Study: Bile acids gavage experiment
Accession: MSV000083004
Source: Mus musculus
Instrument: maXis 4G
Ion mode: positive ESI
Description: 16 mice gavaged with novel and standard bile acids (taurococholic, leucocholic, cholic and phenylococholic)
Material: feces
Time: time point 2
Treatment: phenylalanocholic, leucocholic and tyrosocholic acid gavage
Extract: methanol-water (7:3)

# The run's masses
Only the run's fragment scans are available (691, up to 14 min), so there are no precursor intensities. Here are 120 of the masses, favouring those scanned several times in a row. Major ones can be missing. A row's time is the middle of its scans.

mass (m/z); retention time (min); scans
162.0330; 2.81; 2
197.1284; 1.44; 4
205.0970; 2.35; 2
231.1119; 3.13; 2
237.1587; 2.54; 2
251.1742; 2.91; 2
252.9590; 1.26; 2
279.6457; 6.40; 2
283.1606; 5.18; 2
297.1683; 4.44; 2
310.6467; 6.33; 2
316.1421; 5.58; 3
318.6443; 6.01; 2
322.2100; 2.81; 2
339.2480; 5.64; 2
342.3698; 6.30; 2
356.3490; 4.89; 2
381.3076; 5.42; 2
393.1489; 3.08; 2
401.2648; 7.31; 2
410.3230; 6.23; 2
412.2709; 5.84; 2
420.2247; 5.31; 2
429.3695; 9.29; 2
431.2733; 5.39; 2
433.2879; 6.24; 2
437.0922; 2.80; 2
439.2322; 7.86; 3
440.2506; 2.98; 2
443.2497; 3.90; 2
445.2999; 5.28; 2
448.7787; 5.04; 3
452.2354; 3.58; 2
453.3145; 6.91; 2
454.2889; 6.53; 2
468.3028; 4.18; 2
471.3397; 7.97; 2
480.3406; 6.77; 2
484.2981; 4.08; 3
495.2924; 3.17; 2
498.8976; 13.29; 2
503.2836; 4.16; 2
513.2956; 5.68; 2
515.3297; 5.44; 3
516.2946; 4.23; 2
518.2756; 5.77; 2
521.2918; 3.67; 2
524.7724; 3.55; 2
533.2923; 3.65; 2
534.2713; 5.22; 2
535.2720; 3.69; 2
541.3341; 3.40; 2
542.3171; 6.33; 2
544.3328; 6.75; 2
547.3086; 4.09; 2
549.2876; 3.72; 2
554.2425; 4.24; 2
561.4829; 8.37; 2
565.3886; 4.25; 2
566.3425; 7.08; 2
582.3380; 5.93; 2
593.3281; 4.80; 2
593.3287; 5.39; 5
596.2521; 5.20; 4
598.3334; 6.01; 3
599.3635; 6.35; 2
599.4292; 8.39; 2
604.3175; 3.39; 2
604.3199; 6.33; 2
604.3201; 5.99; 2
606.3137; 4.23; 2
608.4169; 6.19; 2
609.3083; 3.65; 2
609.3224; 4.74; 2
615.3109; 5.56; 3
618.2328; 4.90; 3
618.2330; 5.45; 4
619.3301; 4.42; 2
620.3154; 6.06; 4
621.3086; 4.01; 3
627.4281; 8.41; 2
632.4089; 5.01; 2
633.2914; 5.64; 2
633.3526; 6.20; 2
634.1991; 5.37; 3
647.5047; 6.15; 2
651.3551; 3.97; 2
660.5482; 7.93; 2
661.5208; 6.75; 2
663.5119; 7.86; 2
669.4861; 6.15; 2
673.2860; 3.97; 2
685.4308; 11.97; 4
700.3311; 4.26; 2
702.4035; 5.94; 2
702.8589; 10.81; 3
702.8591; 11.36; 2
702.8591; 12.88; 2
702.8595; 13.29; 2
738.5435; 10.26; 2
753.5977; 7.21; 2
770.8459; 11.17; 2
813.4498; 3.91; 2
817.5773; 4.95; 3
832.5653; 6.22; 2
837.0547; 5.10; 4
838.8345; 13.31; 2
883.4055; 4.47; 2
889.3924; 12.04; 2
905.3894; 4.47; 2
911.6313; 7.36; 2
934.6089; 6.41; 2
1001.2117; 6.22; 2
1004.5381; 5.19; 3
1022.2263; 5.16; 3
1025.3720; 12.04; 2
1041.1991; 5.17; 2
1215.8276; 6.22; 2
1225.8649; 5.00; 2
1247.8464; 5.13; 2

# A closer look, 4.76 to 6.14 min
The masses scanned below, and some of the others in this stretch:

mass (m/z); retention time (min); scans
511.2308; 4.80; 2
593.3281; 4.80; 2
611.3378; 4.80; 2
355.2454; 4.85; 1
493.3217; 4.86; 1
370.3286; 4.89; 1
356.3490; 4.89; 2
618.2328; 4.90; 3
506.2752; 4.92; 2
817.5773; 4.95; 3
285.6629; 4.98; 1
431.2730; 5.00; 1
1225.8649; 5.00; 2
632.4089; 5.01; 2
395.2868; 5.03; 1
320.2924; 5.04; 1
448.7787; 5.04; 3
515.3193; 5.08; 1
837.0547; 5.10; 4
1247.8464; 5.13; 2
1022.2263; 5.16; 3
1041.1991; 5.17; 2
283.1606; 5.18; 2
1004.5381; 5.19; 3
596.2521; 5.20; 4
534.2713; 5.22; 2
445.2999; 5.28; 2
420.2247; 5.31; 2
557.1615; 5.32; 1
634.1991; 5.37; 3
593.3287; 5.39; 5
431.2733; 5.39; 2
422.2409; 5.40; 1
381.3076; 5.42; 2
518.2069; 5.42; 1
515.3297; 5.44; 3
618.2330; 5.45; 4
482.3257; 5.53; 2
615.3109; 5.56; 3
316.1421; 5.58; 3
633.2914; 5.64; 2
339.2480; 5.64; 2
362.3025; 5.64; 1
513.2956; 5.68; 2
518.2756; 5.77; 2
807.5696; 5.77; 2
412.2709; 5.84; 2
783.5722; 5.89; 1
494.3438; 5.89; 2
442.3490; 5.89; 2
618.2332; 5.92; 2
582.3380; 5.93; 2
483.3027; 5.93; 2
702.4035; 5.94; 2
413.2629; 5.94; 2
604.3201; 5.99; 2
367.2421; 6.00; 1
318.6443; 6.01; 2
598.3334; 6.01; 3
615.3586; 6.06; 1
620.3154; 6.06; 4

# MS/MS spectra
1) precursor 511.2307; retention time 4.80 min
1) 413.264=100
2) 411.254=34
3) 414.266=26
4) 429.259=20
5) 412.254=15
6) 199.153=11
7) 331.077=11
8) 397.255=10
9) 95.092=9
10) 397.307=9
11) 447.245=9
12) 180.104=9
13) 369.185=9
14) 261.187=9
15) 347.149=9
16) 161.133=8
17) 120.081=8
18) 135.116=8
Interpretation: C24H40NaO8S+; most likely C24H40O8S as [M+Na]+. No structure assigned. Confidence 0.77.
Peak formulas, by exact mass:
  m/z 447.245 C22H39O7S+ (loss of C2HNaO)
  m/z 429.259 C24H38NaO5+ (loss of H2O3S)
  m/z 413.264 C24H38NaO4+ (loss of H2O4S)
  m/z 397.255 C20H38NaO6+ (loss of C4H2O2S)
  m/z 199.153 C12H23S+
  m/z 161.133 C12H17+

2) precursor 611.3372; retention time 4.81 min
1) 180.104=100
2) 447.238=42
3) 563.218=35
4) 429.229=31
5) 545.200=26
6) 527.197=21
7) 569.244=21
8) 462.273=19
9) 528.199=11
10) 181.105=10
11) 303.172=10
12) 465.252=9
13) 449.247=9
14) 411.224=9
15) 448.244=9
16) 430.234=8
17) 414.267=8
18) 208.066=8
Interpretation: Tentative composition C33H47N4O7+. A better scan would help confirm this. Much of the strong signal is not assigned to this ion.

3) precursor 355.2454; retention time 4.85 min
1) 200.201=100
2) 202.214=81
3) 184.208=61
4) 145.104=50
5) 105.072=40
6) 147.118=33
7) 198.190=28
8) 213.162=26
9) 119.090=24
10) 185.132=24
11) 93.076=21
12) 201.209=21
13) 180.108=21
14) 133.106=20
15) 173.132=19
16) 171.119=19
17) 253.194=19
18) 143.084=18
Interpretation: Small ions: 147.118 C11H15+.

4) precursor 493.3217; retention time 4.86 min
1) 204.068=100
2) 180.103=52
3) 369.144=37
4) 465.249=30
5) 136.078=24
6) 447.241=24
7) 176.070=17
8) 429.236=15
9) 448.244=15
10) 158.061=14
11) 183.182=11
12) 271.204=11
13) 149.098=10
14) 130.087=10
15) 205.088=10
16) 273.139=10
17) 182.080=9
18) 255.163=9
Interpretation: Tentative composition C27H45N2O6+. A better scan would help confirm this. Confidence 0.73.
Peak formulas, by exact mass:
  m/z 271.204 C14H27N2O3+
  m/z 205.088 C12H13O3+
  m/z 204.068 C14H8N2+•
  m/z 182.080 C9H12NO3+
  m/z 180.103 C10H14NO2+
  m/z 176.070 C10H10NO2+
  m/z 158.061 C10H8NO+
  m/z 130.087 C6H12NO2+

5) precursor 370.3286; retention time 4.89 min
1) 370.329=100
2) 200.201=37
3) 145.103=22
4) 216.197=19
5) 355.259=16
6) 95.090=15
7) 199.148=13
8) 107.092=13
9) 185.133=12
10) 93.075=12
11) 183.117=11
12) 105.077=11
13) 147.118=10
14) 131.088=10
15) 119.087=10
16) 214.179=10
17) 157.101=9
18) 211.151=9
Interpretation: Tentative composition C22H44NO3+. A better scan would help confirm this.

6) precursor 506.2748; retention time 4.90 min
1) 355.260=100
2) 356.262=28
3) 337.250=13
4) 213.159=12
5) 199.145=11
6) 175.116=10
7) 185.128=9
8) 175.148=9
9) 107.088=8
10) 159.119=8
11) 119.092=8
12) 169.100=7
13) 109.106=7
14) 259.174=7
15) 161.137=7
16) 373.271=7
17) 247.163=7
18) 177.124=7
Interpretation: Composition C24H44NO8S+; not identified further.

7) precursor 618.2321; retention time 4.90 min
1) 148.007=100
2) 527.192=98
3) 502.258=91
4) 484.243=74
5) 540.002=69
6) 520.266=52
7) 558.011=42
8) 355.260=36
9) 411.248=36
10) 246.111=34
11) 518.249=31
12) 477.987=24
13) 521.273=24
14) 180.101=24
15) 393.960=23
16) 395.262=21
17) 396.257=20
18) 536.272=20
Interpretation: Tentative composition C26H45NNaO10S2+. Confidence 0.57. Class: Steroids and steroid derivatives.
Peak formulas, by exact mass:
  m/z 527.192 C23H36NaO10S+ (loss of C3H9NS)
  m/z 521.273 C26H42NaO9+ (loss of H3NOS2)
  m/z 484.243 C21H42NO7S2+ (loss of C5H3NaO3)
  m/z 355.260 C22H36NaO2+
  m/z 246.111 C12H17NNaO3+
  m/z 180.101 C10H14NO2+
  m/z 148.007 C4H6NO3S+

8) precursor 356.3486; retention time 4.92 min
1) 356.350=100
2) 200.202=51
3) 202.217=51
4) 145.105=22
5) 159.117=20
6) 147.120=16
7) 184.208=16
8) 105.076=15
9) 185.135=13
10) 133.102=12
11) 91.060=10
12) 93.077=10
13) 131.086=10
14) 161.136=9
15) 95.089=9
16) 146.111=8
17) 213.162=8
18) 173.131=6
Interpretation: Small ions: 133.102 C10H13+, 131.086 C10H11+.

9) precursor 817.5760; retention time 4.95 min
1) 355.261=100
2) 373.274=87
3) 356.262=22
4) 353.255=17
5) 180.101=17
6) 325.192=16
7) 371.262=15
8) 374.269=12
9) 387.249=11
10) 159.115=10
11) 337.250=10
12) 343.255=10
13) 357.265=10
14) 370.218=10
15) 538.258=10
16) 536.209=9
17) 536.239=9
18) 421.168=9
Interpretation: Composition C48H81O10+; not identified further. A better scan would help confirm this.

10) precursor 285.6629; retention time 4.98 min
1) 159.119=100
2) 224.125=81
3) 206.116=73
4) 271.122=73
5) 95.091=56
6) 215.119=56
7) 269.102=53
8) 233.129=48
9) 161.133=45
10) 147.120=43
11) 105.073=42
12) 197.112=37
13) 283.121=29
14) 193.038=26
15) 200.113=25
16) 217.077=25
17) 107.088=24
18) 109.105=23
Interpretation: Unassigned.

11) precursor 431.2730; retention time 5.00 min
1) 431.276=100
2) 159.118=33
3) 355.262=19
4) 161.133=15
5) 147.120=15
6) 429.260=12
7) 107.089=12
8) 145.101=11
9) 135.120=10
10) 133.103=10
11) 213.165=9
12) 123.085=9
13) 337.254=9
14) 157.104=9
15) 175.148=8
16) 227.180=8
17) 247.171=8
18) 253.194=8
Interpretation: Tentative composition C24H40NaO5+. Confidence 0.87.
Peak formulas, by exact mass:
  m/z 431.276 C24H40NaO5+ precursor
  m/z 337.254 C24H33O+
  m/z 247.171 C16H23O2+ (loss of C8H17NaO3)
  m/z 227.180 C17H23+
  m/z 213.165 C16H21+
  m/z 175.148 C13H19+
  m/z 161.133 C12H17+
  m/z 159.118 C12H15+
  m/z 145.101 C11H13+

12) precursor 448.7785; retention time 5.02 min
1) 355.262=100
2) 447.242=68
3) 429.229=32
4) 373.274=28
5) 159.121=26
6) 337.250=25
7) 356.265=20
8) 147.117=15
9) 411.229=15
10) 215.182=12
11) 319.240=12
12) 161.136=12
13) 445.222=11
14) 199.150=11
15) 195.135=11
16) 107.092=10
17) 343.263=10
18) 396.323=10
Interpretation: Small ions: 147.117 C11H15+.

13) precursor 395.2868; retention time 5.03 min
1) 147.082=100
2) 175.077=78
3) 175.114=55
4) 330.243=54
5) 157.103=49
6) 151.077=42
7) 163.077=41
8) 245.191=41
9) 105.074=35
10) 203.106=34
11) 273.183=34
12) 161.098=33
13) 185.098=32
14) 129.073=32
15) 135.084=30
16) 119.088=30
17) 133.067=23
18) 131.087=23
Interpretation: Small ions: 157.103 C12H13+, 131.087 C10H11+.

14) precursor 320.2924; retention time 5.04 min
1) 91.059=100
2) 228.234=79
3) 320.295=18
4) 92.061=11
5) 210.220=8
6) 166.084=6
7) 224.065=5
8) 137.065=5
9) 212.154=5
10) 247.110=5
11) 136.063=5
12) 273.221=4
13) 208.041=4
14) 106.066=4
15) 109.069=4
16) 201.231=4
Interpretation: Composition C21H38NO+; not identified further. A better scan would help confirm this.

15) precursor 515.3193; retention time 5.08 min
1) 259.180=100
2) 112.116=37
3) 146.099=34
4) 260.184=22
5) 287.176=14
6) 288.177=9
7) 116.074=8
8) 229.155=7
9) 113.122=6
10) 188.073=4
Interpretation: C28H43N4O5+; most likely C28H42N4O5 as [M+H]+. No structure assigned. Confidence 0.82. Class: Carboxylic acids and derivatives.
Peak formulas, by exact mass:
  m/z 287.176 C17H23N2O2+
  m/z 259.180 C16H23N2O+
  m/z 229.155 C11H21N2O3+

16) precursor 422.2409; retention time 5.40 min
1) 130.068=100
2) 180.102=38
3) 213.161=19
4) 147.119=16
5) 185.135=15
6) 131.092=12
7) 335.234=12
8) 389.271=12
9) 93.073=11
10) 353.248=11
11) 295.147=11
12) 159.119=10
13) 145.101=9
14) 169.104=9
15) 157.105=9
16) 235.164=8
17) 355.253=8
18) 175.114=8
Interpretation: Small ions: 145.101 C11H13+.

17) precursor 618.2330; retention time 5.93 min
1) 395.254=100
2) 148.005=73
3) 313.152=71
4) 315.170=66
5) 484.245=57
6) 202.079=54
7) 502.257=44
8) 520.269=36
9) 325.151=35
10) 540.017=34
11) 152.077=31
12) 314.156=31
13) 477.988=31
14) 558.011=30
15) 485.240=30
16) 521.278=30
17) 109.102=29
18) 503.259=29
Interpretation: Tentative composition C26H45NNaO10S2+. Confidence 0.57.
Peak formulas, by exact mass:
  m/z 521.278 C25H45O9S+ (loss of CNNaOS)
  m/z 520.269 C26H43NNaO6S+ (loss of H2O4S)
  m/z 148.005 C2H7NNaO3S+
  m/z 109.102 C8H13+

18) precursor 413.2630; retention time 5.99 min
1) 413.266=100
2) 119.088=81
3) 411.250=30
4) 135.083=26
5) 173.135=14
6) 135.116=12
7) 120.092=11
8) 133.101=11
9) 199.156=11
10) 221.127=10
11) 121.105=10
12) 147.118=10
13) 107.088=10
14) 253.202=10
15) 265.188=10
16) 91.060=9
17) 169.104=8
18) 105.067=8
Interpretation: Tentative composition C24H38NaO4+.

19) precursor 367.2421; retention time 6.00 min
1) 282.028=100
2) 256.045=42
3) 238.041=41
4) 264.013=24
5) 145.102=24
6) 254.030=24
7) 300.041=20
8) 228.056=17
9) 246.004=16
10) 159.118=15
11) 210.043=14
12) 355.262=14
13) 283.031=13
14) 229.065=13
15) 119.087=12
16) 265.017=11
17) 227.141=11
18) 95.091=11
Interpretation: Small ions: 159.118 C12H15+, 145.102 C11H13+, 119.087 C9H11+.

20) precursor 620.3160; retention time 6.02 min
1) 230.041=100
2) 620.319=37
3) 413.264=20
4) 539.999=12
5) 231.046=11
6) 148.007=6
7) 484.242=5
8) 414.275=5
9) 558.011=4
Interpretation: Candidate ion formulas, none certain: C29H51NO11P+ 0.10.

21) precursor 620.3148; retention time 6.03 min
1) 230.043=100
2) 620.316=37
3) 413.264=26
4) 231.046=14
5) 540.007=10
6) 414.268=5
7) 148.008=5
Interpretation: Candidate ion formulas, none certain: C29H51NO11P+ 0.12.

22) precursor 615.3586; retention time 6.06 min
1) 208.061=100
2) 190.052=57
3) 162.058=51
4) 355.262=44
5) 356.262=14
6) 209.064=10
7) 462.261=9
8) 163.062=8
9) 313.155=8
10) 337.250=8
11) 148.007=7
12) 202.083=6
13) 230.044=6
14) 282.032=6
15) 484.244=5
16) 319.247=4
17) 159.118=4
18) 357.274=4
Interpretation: Tentative composition C34H51N2O8+. Confidence 0.65.
Peak formulas, by exact mass:
  m/z 357.274 C19H37N2O4+
  m/z 356.262 C23H34NO2+
  m/z 337.250 C19H33N2O3+
  m/z 319.247 C17H35O5+
  m/z 313.155 C18H21N2O3+
  m/z 230.044 C12H8NO4+
  m/z 208.061 C10H10NO4+
  m/z 190.052 C10H8NO3+
  m/z 159.118 C12H15+

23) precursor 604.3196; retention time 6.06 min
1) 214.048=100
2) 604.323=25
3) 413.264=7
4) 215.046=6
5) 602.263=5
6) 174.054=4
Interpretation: Tentative composition C29H51NO10P+. Confidence 0.55.
Peak formulas, by exact mass:
  m/z 604.323 C29H51NO10P+ precursor
  m/z 215.046 C9H12O4P+
  m/z 214.048 C5H13NO6P+
  m/z 174.054 C10H8NO2+

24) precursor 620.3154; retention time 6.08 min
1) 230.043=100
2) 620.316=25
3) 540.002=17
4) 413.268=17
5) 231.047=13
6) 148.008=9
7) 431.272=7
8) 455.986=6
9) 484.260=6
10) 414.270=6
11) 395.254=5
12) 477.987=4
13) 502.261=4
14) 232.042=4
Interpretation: Candidate ion formulas, none certain: C29H51NO11P+ 0.10.

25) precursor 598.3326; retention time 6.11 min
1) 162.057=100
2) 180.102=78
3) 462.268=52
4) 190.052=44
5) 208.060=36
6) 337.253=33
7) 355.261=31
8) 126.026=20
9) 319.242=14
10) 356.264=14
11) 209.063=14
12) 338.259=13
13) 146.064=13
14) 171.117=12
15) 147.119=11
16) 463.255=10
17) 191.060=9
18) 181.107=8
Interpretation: Small ions: 171.117 C13H15+.

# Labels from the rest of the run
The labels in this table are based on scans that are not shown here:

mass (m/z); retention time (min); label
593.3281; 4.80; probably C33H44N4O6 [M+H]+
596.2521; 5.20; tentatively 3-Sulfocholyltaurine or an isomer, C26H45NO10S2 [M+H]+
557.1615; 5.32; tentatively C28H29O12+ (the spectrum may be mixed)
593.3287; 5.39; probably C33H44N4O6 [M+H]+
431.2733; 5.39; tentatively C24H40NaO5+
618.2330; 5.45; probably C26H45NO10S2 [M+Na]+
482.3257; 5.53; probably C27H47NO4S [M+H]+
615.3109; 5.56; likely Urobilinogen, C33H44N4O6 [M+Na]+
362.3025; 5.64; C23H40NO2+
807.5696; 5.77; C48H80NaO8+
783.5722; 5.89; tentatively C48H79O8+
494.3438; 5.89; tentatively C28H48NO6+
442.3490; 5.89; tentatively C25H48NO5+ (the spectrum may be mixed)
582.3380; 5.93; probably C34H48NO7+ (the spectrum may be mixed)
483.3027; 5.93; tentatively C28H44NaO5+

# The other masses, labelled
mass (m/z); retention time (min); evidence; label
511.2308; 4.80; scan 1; probably C24H40O8S [M+Na]+
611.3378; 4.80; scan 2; tentatively C33H47N4O7+ (the spectrum may be mixed)
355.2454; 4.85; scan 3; no label
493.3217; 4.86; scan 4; tentatively C27H45N2O6+
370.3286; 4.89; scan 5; tentatively C22H44NO3+
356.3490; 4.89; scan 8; no label
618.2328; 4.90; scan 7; tentatively C26H45NNaO10S2+
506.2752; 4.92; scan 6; probably C24H44NO8S+
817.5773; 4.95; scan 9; probably C48H81O10+
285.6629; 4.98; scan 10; no label
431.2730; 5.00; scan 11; tentatively C24H40NaO5+
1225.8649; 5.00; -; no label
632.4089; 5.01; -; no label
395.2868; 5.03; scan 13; no label
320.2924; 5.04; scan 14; probably C21H38NO+
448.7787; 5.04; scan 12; no label
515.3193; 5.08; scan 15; probably C28H42N4O5 [M+H]+
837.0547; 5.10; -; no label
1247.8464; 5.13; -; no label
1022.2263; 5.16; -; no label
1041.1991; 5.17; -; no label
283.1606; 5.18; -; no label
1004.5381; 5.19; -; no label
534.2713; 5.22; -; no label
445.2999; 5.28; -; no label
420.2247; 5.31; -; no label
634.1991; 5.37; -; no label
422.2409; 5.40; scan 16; no label
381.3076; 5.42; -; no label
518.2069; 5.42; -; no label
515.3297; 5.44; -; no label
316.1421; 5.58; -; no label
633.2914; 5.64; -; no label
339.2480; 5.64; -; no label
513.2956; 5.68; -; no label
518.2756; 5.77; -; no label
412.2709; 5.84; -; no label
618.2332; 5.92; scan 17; tentatively C26H45NNaO10S2+
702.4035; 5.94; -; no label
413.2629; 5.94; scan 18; tentatively C24H38NaO4+
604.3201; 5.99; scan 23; tentatively C29H51NO10P+
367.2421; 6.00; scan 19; no label
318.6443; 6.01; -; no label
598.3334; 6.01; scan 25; no label
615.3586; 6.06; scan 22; tentatively C34H51N2O8+
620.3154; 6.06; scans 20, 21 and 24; no label